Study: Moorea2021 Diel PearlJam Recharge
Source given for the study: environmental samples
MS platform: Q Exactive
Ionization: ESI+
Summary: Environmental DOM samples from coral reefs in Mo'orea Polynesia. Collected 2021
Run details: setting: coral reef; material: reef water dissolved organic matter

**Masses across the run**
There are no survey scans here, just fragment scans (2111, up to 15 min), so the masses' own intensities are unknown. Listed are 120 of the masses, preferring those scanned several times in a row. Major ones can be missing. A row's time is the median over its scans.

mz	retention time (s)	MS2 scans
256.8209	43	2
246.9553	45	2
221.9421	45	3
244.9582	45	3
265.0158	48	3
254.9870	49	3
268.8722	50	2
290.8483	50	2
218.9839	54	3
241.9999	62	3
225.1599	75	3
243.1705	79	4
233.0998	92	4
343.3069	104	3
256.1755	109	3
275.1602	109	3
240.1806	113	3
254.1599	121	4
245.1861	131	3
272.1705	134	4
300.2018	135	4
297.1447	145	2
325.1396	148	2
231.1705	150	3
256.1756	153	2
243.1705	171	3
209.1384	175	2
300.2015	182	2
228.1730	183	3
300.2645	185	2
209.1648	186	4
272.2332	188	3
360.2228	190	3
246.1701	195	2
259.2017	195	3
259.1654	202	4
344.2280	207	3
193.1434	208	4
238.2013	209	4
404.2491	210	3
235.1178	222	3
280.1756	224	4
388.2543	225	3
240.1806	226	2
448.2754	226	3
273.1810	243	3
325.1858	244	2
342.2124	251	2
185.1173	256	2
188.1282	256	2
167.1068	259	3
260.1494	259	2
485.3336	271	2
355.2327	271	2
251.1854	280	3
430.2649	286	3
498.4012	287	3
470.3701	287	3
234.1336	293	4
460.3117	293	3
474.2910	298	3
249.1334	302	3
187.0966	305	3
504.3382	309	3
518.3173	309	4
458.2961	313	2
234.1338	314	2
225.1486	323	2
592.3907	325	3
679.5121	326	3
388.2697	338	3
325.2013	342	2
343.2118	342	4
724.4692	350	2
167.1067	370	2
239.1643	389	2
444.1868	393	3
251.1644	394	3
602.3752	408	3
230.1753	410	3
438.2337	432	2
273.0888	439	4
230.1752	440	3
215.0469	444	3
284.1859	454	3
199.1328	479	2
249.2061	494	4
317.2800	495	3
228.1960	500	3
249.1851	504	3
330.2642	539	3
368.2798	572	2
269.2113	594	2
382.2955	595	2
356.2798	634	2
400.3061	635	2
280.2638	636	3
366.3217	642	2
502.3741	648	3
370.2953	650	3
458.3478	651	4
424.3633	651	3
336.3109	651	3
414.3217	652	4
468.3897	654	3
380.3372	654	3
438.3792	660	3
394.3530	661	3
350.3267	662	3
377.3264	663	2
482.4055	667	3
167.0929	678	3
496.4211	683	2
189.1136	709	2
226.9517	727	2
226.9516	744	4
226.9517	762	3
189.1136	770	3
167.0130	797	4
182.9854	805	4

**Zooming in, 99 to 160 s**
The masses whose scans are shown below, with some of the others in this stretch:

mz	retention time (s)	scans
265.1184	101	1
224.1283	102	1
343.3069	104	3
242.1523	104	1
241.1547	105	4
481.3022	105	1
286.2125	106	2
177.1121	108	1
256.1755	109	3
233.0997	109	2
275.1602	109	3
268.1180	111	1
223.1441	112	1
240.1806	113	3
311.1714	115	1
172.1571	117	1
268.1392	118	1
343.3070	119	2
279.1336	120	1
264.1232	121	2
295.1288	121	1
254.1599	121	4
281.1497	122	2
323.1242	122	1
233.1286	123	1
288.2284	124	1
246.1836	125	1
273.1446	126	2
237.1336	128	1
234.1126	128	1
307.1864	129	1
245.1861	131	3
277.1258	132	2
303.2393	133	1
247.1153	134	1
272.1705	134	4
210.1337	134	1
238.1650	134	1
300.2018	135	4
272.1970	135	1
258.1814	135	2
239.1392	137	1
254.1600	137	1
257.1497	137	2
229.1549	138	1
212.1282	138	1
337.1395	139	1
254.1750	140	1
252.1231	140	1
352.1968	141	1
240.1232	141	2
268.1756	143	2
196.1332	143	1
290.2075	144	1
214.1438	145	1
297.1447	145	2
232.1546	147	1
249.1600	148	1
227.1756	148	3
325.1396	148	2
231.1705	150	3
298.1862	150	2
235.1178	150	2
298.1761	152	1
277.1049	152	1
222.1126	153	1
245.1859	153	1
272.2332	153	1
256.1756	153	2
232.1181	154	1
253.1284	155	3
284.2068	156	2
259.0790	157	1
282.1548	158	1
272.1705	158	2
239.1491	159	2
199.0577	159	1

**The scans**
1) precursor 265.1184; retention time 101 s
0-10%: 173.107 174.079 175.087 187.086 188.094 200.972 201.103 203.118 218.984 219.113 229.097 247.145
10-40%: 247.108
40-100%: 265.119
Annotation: Composition C13H17N2O4+; not identified further. Estimated probability 1.00.
Peak assignments: 173.107 = C11H13N2+ loss of C2H4O4 | 174.079 = C10H10N2O+• | 175.087 = C10H11N2O+ loss of C3H6O3 | 187.086 = C11H11N2O+ loss of C2H6O3 | 201.103 = C12H13N2O+ loss of CH2O2 + H2O | 203.118 = C12H15N2O+ loss of CH2O3 | 219.113 = C12H15N2O2+ loss of CH2O2 | 229.097 = C13H13N2O2+ loss of 2 H2O | 247.108 = C13H15N2O3+ loss of H2O | 265.119 = C13H17N2O4+ precursor

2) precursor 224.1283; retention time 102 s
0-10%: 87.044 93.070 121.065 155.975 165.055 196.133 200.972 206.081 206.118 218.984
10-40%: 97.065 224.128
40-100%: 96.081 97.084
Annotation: Composition C12H18NO3+; not identified further. Estimated probability 0.97. Likely class: Carboxylic acids and derivatives.
Peak assignments: 93.070 = C7H9+ loss of C5H9NO3 | 96.081 = C6H10N+ loss of C6H8O3 | 97.065 = C6H9O+ loss of C6H9NO2 | 165.055 = C9H9O3+ loss of C3H9N | 206.118 = C12H16NO2+ loss of H2O | 224.128 = C12H18NO3+ precursor

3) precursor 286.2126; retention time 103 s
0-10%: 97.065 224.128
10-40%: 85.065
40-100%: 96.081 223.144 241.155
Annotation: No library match. Formula candidates: C14H28N3O3+, score 0.83. If right, neutral C14H27N3O3, [M+H]+. Assuming C14H28N3O3+: fragments: 241.155 C12H21N2O3+, 223.144 C12H19N2O2+, 96.081 C6H10N+, 85.065 C5H9O+. Neutral losses: C2H7N to 241.155.

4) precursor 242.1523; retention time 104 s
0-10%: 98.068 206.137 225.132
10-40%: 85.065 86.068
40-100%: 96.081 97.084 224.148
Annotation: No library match. No formula scored well. Small ions: 96.081 C6H10N+, 85.065 C5H9O+.

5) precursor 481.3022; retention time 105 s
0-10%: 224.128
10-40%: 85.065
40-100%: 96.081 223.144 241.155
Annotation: The ion at 241.155 would be the monomer if this is a proton-bound dimer. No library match. Formula candidates: C24H41N4O6+, score 0.44. Small ions: 96.081 C6H10N+, 85.065 C5H9O+.

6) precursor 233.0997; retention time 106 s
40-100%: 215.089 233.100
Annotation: Ion formula probably C8H18NaO6+. This scan alone may not settle the call. Estimated probability 0.88.
Peak assignments: 215.089 = C8H16NaO5+ loss of H2O | 233.100 = C8H18NaO6+ precursor

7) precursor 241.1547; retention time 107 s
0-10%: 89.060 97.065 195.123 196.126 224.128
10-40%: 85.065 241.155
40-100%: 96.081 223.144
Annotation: Composition C12H21N2O3+; not identified further. Estimated probability 1.00.
Peak assignments: 85.065 = C5H9O+ loss of C7H12N2O2 | 96.081 = C6H10N+ loss of C6H11NO3 | 97.065 = C6H9O+ loss of C6H12N2O2 | 223.144 = C12H19N2O2+ loss of H2O | 241.155 = C12H21N2O3+ precursor

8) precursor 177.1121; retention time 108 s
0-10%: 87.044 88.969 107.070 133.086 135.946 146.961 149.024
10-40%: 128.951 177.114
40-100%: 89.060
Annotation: Composition C8H17O4+; not identified further. Estimated probability 0.98.
Peak assignments: 89.060 = C4H9O2+ loss of C4H8O2 | 133.086 = C6H13O3+ loss of C2H4O | 177.114 = C8H17O4+ precursor

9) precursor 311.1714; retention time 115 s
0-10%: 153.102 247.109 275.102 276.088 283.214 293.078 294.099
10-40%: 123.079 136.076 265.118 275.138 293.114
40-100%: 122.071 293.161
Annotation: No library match. No formula scored well. Neutral losses: H2O to 293.161. Small ions: 153.102 C8H13N2O+, 136.076 C8H10NO+, 122.071 C6H8N3+.

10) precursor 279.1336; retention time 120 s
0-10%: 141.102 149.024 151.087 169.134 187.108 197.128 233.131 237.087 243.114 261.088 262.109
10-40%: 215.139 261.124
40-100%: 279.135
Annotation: Composition C14H19N2O4+; not identified further. This scan alone may not settle the call.

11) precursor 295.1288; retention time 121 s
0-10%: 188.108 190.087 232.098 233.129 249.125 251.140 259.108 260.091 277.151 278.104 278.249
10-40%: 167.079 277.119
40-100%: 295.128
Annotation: Composition C14H19N2O5+; not identified further. This scan alone may not settle the call. Estimated probability 0.95.
Peak assignments: 188.108 = C12H14NO+ loss of C2H5NO4 | 190.087 = C11H12NO2+ loss of C3H7NO3 | 232.098 = C13H14NO3+ loss of CH5NO2 | 233.129 = C13H17N2O2+ loss of CH2O3 | 251.140 = C13H19N2O3+ loss of CO2 | 259.108 = C14H15N2O3+ loss of 2 H2O | 260.091 = C14H14NO4+ loss of H2O + NH3 | 277.119 = C14H17N2O4+ loss of H2O | 295.128 = C14H19N2O5+ precursor

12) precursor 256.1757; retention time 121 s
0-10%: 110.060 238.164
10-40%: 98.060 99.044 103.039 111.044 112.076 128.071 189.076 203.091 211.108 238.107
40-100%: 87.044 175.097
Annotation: Ion C10H26NO6+, likely [M+NH4]+ of C10H22O6; structure open. Estimated probability 0.88.
Peak assignments: 87.044 = C4H7O2+ | 99.044 = C5H7O2+ | 103.039 = C4H7O3+ | 111.044 = C6H7O2+ | 175.097 = C8H15O4+ | 238.164 = C10H24NO5+ loss of H2O

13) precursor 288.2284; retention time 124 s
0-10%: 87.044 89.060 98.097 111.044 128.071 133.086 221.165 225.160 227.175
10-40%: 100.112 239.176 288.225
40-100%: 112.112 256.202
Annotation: Ion formula probably C14H30N3O3+. Estimated probability 0.58.
Peak assignments: 87.044 = C4H7O2+ | 98.097 = C6H12N+ loss of C8H18N2O3 | 100.112 = C6H14N+ loss of C8H16N2O3 | 112.112 = C7H14N+ loss of C7H16N2O3 | 128.071 = C6H10NO2+ loss of C8H20N2O | 221.165 = C13H21N2O+ | 227.175 = C12H23N2O2+ loss of C2H7NO | 239.176 = C13H23N2O2+ | 256.202 = C13H26N3O2+ loss of CH4O | 288.225 = C14H30N3O3+ precursor

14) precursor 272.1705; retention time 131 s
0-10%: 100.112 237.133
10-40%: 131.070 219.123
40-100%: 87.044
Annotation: Ion C10H26NO7+, likely [M+NH4]+ of C10H22O7; structure open. Estimated probability 0.83.
Peak assignments: 87.044 = C4H7O2+ | 131.070 = C6H11O3+ | 219.123 = C10H19O5+ loss of 2 H2O + NH3 | 237.133 = C10H21O6+ loss of H2O + NH3

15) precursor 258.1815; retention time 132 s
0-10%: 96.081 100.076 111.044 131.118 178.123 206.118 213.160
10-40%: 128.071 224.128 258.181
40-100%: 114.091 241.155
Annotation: Composition C12H24N3O3+; not identified further. Estimated probability 1.00. Likely class: Fatty Acyls.
Peak assignments: 96.081 = C6H10N+ loss of C6H14N2O3 | 100.076 = C5H10NO+ loss of C7H14N2O2 | 111.044 = C6H7O2+ loss of C6H17N3O | 114.091 = C6H12NO+ loss of C6H12N2O2 | 128.071 = C6H10NO2+ loss of C6H14N2O | 131.118 = C6H15N2O+ loss of C6H9NO2 | 241.155 = C12H21N2O3+ loss of NH3 | 258.181 = C12H24N3O3+ precursor

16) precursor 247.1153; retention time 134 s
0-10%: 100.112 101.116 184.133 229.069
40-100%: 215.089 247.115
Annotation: Ion C9H20NaO6+, likely [M+Na]+ of C9H20O6; structure open. This ion alone may not settle the call. Estimated probability 0.72.
Peak assignments: 215.089 = C8H16NaO5+ loss of CH4O | 247.115 = C9H20NaO6+ precursor

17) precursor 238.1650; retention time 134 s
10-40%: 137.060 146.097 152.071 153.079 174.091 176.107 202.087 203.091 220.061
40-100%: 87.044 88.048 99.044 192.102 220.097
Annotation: Ion formula probably C10H24NO5+. This ion alone may not settle the call.

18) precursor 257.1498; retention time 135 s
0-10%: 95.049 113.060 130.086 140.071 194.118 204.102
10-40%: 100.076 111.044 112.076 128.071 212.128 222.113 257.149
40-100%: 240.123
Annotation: Composition C12H21N2O4+; not identified further. Estimated probability 0.99.
Peak assignments: 95.049 = C6H7O+ loss of C6H14N2O3 | 100.076 = C5H10NO+ loss of C7H11NO3 | 111.044 = C6H7O2+ loss of C6H14N2O2 | 112.076 = C6H10NO+ loss of C6H11NO3 | 113.060 = C6H9O2+ loss of C6H12N2O2 | 128.071 = C6H10NO2+ loss of C6H11NO2 | 130.086 = C6H12NO2+ loss of C6H9NO2 | 140.071 = C7H10NO2+ loss of C5H11NO2 | 194.118 = C11H16NO2+ loss of CH5NO2 | 204.102 = C12H14NO2+ loss of 2 H2O + NH3 | 212.128 = C11H18NO3+ loss of CH3NO | 222.113 = C12H16NO3+ loss of H2O + NH3 | 240.123 = C12H18NO4+ loss of NH3 | 257.149 = C12H21N2O4+ precursor

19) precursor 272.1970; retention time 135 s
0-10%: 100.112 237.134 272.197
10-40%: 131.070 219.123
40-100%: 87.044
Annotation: Ion C13H26N3O3+, likely [M+H]+ of C13H25N3O3; structure open. Estimated probability 0.73.
Peak assignments: 87.044 = C4H7O2+ loss of C9H19N3O | 100.112 = C6H14N+ loss of C7H12N2O3 | 131.070 = C6H11O3+ loss of C7H15N3 | 272.197 = C13H26N3O3+ precursor

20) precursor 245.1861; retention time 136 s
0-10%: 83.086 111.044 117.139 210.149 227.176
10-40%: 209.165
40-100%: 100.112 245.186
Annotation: Ion C12H25N2O3+, likely [M+H]+ of C12H24N2O3; structure open. Estimated probability 0.99.
Chance of each structure for C12H24N2O3 [M+H]+: 6-(6-aminohexylamino)-6-oxohexanoic acid, NCCCCCCNC(=O)CCCCC(=O)O (in silico) (22%) | none of these (78%)
Peak assignments: 100.112 = C6H14N+ loss of C6H11NO3 | 117.139 = C6H17N2+ loss of C6H8O3 | 209.165 = C12H21N2O+ loss of 2 H2O | 210.149 = C12H20NO2+ loss of H2O + NH3 | 227.176 = C12H23N2O2+ loss of H2O | 245.186 = C12H25N2O3+ precursor

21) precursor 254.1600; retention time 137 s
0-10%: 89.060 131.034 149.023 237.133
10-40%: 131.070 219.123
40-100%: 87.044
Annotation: Composition C10H24NO6+; not identified further. Estimated probability 1.00.
Peak assignments: 87.044 = C4H7O2+ | 131.070 = C6H11O3+ | 219.123 = C10H19O5+ loss of H2O + NH3

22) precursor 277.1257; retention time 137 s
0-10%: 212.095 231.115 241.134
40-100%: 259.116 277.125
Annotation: Elutes with scan 14, and the two masses fit one molecule, C10H22O7, as [M+NH4]+ there and [M+Na]+ here. The ion is then C10H22NaO7+.
Peak assignments: 259.116 = C10H20NaO6+ loss of H2O | 277.125 = C10H22NaO7+ precursor

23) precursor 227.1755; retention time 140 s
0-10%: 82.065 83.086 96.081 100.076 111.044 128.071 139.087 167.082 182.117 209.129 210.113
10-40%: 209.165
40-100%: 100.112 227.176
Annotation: Composition C12H23N2O2+; not identified further. Estimated probability 1.00.
Peak assignments: 100.076 = C5H10NO+ loss of C7H13NO | 100.112 = C6H14N+ loss of C6H9NO2 | 128.071 = C6H10NO2+ loss of C6H13N | 209.165 = C12H21N2O+ loss of H2O | 227.176 = C12H23N2O2+ precursor

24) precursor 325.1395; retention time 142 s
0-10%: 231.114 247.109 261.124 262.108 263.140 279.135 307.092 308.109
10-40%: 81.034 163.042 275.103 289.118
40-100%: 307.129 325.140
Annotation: Composition C15H21N2O6+; not identified further. Estimated probability 0.99.
Peak assignments: 81.034 = C5H5O+ | 247.109 = C13H15N2O3+ loss of C2H6O3 | 261.124 = C14H17N2O3+ loss of CH2O2 + H2O | 262.108 = C14H16NO4+ loss of CH5NO2 | 263.140 = C14H19N2O3+ loss of CH2O3 | 275.103 = C14H15N2O4+ | 279.135 = C14H19N2O4+ loss of CH2O2 | 289.118 = C15H17N2O4+ loss of 2 H2O | 307.129 = C15H19N2O5+ loss of H2O | 325.140 = C15H21N2O6+ precursor

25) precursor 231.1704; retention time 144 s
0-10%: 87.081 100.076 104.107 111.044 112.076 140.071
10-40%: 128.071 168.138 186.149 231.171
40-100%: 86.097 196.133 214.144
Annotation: Ion C11H23N2O3+, likely [M+H]+ of C11H22N2O3; structure open. Estimated probability 0.73. Likely class: Fatty Acyls.
Chance of each structure for C11H22N2O3 [M+H]+: NC(=O)CCCCC(=O)NCCCCCO (in silico) (14%) | none of these (86%)
Peak assignments: 86.097 = C5H12N+ loss of C6H11NO3 | 87.081 = C5H11O+ loss of C6H12N2O2 | 100.076 = C5H10NO+ loss of C6H13NO2 | 104.107 = C5H14NO+ loss of C6H9NO2 | 111.044 = C6H7O2+ | 128.071 = C6H10NO2+ loss of C5H13NO | 168.138 = C10H18NO+ loss of CH5NO2 | 186.149 = C10H20NO2+ loss of CH3NO | 196.133 = C11H18NO2+ loss of H2O + NH3 | 214.144 = C11H20NO3+ loss of NH3 | 231.171 = C11H23N2O3+ precursor

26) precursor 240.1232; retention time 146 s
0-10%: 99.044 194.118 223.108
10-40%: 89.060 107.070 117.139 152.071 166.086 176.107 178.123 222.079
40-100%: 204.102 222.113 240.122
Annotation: Ion C12H18NO4+, likely [M+H]+ of C12H17NO4; structure open. Estimated probability 0.91.
Peak assignments: 89.060 = C4H9O2+ loss of C8H9NO2 | 99.044 = C5H7O2+ loss of C7H11NO2 | 107.070 = C4H11O3+ loss of C8H7NO | 152.071 = C8H10NO2+ loss of C4H8O2 | 166.086 = C9H12NO2+ loss of C3H6O2 | 176.107 = C11H14NO+ loss of CH2O2 + H2O | 178.123 = C11H16NO+ loss of CH2O3 | 194.118 = C11H16NO2+ loss of CH2O2 | 204.102 = C12H14NO2+ loss of 2 H2O | 222.113 = C12H16NO3+ loss of H2O | 240.122 = C12H18NO4+ precursor

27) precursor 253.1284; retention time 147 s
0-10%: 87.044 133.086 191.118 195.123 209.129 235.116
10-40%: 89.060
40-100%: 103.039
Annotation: [M+H]+ of C10H20O7; best candidate, uncertain: O=C(CO)OCCOCCOCCOCCO. Estimated probability 0.52.
Chance of each structure for C10H20O7 [M+H]+: O=C(CO)OCCOCCOCCOCCO (52%) | none of these (48%)
Peak assignments: 87.044 = C4H7O2+ loss of C6H14O5 | 89.060 = C4H9O2+ loss of C6H12O5 | 103.039 = C4H7O3+ loss of C6H14O4 | 133.086 = C6H13O3+ loss of C4H8O4 | 195.123 = C8H19O5+ loss of C2H2O2

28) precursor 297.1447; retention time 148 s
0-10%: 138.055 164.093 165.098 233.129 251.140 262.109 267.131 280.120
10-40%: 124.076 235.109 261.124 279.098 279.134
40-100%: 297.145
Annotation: Composition C14H21N2O5+; not identified further. Estimated probability 0.99.
Peak assignments: 124.076 = C7H10NO+ loss of C7H11NO4 | 138.055 = C7H8NO2+ loss of C7H13NO3 | 233.129 = C13H17N2O2+ loss of CH2O2 + H2O | 235.109 = C12H15N2O3+ loss of C2H6O2 | 251.140 = C13H19N2O3+ loss of CH2O2 | 261.124 = C14H17N2O3+ loss of 2 H2O | 279.134 = C14H19N2O4+ loss of H2O | 297.145 = C14H21N2O5+ precursor

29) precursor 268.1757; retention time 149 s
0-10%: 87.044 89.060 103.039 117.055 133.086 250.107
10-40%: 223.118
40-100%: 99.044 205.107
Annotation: Ion formula probably C11H26NO6+. Estimated probability 0.82.
Peak assignments: 99.044 = C5H7O2+ | 117.055 = C5H9O3+ | 205.107 = C9H17O5+ | 223.118 = C9H19O6+ loss of C2H7N

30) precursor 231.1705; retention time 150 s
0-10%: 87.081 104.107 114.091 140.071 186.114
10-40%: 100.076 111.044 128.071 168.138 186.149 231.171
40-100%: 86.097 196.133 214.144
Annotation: Ion C11H23N2O3+, likely [M+H]+ of C11H22N2O3; structure open. Estimated probability 0.73. Likely class: Fatty Acyls.
Chance of each structure for C11H22N2O3 [M+H]+: NC(=O)CCCCC(=O)NCCCCCO (in silico) (14%) | none of these (86%)
Peak assignments: 86.097 = C5H12N+ loss of C6H11NO3 | 87.081 = C5H11O+ loss of C6H12N2O2 | 100.076 = C5H10NO+ loss of C6H13NO2 | 104.107 = C5H14NO+ loss of C6H9NO2 | 111.044 = C6H7O2+ | 114.091 = C6H12NO+ loss of C5H11NO2 | 128.071 = C6H10NO2+ loss of C5H13NO | 168.138 = C10H18NO+ loss of CH5NO2 | 186.149 = C10H20NO2+ loss of CH3NO | 196.133 = C11H18NO2+ loss of H2O + NH3 | 214.144 = C11H20NO3+ loss of NH3 | 231.171 = C11H23N2O3+ precursor

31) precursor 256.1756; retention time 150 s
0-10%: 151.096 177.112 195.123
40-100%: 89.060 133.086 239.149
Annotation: Best structure, with high confidence: pentaethylene glycol, OCCOCCOCCOCCOCCO (C10H22O6, [M+NH4]+). Estimated probability 0.91. Likely class: Organooxygen compounds.
Chance of each structure for C10H22O6 [M+NH4]+: pentaethylene glycol, OCCOCCOCCOCCOCCO (91%) | none of these (9%)
Peak assignments: 89.060 = C4H9O2+ (piece *CCOCCO) | 133.086 = C6H13O3+ (piece *CCOCCOCCO) | 151.096 = C6H15O4+ (piece *OCCOCCOCCO) | 177.112 = C8H17O4+ (piece *CCOCCOCCOCCO) | 195.123 = C8H19O5+ (piece *OCCOCCOCCOCCO) | 239.149 = C10H23O6+ loss of NH3

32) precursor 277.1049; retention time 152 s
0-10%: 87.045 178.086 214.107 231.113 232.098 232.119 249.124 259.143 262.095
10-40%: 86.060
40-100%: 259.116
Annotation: Appears at about the same time as scan 31, and together they fit one molecule, C10H22O6, as [M+NH4]+ there and [M+K]+ here. So this ion is probably C10H22KO6+.

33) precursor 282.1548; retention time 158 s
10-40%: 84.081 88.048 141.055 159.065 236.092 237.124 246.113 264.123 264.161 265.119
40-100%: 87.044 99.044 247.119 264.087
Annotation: Ion formula probably C11H24NO7+. Estimated probability 0.65.
Peak assignments: 84.081 = C5H10N+ loss of C6H14O7 | 87.044 = C4H7O2+ loss of C7H17NO5 | 99.044 = C5H7O2+ | 141.055 = C7H9O3+ | 247.119 = C11H19O6+ loss of H2O + NH3

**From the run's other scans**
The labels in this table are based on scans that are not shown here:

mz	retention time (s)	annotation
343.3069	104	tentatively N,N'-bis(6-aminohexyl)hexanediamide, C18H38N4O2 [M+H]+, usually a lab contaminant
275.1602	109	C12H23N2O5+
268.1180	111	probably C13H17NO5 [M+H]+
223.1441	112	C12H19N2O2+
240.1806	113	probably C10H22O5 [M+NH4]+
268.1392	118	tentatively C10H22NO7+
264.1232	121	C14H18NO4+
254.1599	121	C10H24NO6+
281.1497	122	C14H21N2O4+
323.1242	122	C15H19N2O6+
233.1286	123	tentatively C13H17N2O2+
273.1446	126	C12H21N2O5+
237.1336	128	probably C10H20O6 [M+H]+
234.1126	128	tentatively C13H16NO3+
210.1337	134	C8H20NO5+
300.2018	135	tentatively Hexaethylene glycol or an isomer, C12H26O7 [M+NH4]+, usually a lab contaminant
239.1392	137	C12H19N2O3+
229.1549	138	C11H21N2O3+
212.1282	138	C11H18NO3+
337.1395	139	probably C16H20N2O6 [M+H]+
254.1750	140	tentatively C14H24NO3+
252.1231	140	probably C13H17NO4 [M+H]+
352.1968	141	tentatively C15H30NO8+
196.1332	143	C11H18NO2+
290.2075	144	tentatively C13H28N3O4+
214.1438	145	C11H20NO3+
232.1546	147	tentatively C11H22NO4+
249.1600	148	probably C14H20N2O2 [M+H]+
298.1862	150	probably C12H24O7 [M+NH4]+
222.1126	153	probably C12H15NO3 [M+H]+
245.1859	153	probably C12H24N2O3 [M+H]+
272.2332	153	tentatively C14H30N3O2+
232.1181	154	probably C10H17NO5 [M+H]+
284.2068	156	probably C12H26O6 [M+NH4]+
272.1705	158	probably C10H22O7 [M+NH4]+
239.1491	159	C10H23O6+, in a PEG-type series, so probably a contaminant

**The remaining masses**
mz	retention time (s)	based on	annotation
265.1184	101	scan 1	C13H17N2O4+
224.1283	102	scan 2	C12H18NO3+
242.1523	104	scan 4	unknown
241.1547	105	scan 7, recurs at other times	C12H21N2O3+ (perhaps background, or a peak's tail)
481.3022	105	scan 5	unknown
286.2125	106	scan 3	unknown
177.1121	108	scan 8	C8H17O4+
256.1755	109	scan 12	probably C10H22O6 [M+NH4]+, in a PEG-type series, so probably a contaminant
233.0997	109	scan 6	tentatively C8H18NaO6+
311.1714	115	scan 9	unknown
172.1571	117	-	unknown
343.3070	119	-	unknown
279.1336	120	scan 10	probably C14H19N2O4+
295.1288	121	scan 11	probably C14H19N2O5+
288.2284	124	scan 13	tentatively C14H30N3O3+
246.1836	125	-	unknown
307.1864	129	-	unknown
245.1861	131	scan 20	probably C12H24N2O3 [M+H]+
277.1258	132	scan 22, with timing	probably [M+Na]+ of the molecule that gives 272.1705 (C10H22O7)
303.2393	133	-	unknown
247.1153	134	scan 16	probably C9H20O6 [M+Na]+
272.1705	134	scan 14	probably C10H22O7 [M+NH4]+
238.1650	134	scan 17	tentatively C10H24NO5+
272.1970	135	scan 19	probably C13H25N3O3 [M+H]+
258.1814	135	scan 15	C12H24N3O3+
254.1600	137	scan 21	C10H24NO6+
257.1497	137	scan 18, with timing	probably [M+NH4]+ of the molecule that gives 240.1232 (C12H17NO4)
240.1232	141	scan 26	probably C12H17NO4 [M+H]+
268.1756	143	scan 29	tentatively C11H26NO6+
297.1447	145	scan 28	C14H21N2O5+
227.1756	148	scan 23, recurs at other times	C12H23N2O2+ (perhaps background, or a peak's tail)
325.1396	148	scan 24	C15H21N2O6+
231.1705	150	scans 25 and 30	probably C11H22N2O3 [M+H]+
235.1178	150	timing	probably [M+H-H2O]+ of the molecule that gives 253.1284 (tentatively O=C(CO)OCCOCCOCCOCCO), usually a lab contaminant
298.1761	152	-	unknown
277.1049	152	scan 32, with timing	probably [M+K]+ of the molecule that gives 256.1756 (pentaethylene glycol), usually a lab contaminant
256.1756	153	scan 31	pentaethylene glycol, C10H22O6 [M+NH4]+, usually a lab contaminant
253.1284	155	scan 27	tentatively O=C(CO)OCCOCCOCCOCCO, C10H20O7 [M+H]+, usually a lab contaminant
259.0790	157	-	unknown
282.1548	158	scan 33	tentatively C11H24NO7+
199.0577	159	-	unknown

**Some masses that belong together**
- At 134 s, 2 masses probably come from one molecule, C10H22O7: 272.1705 [M+NH4]+ and 277.1258 [M+Na]+.
- At 141 s, 2 masses probably come from one molecule, C12H17NO4: 240.1232 [M+H]+ and 257.1497 [M+NH4]+.
- At 153 s, 2 masses probably come from one molecule, pentaethylene glycol (C10H22O6), usually a lab contaminant: 256.1756 [M+NH4]+ and 277.1049 [M+K]+.
- At 155 s, 2 masses probably come from one molecule, tentatively O=C(CO)OCCOCCOCCOCCO (C10H20O7), usually a lab contaminant: 253.1284 [M+H]+ and 235.1178 [M+H-H2O]+.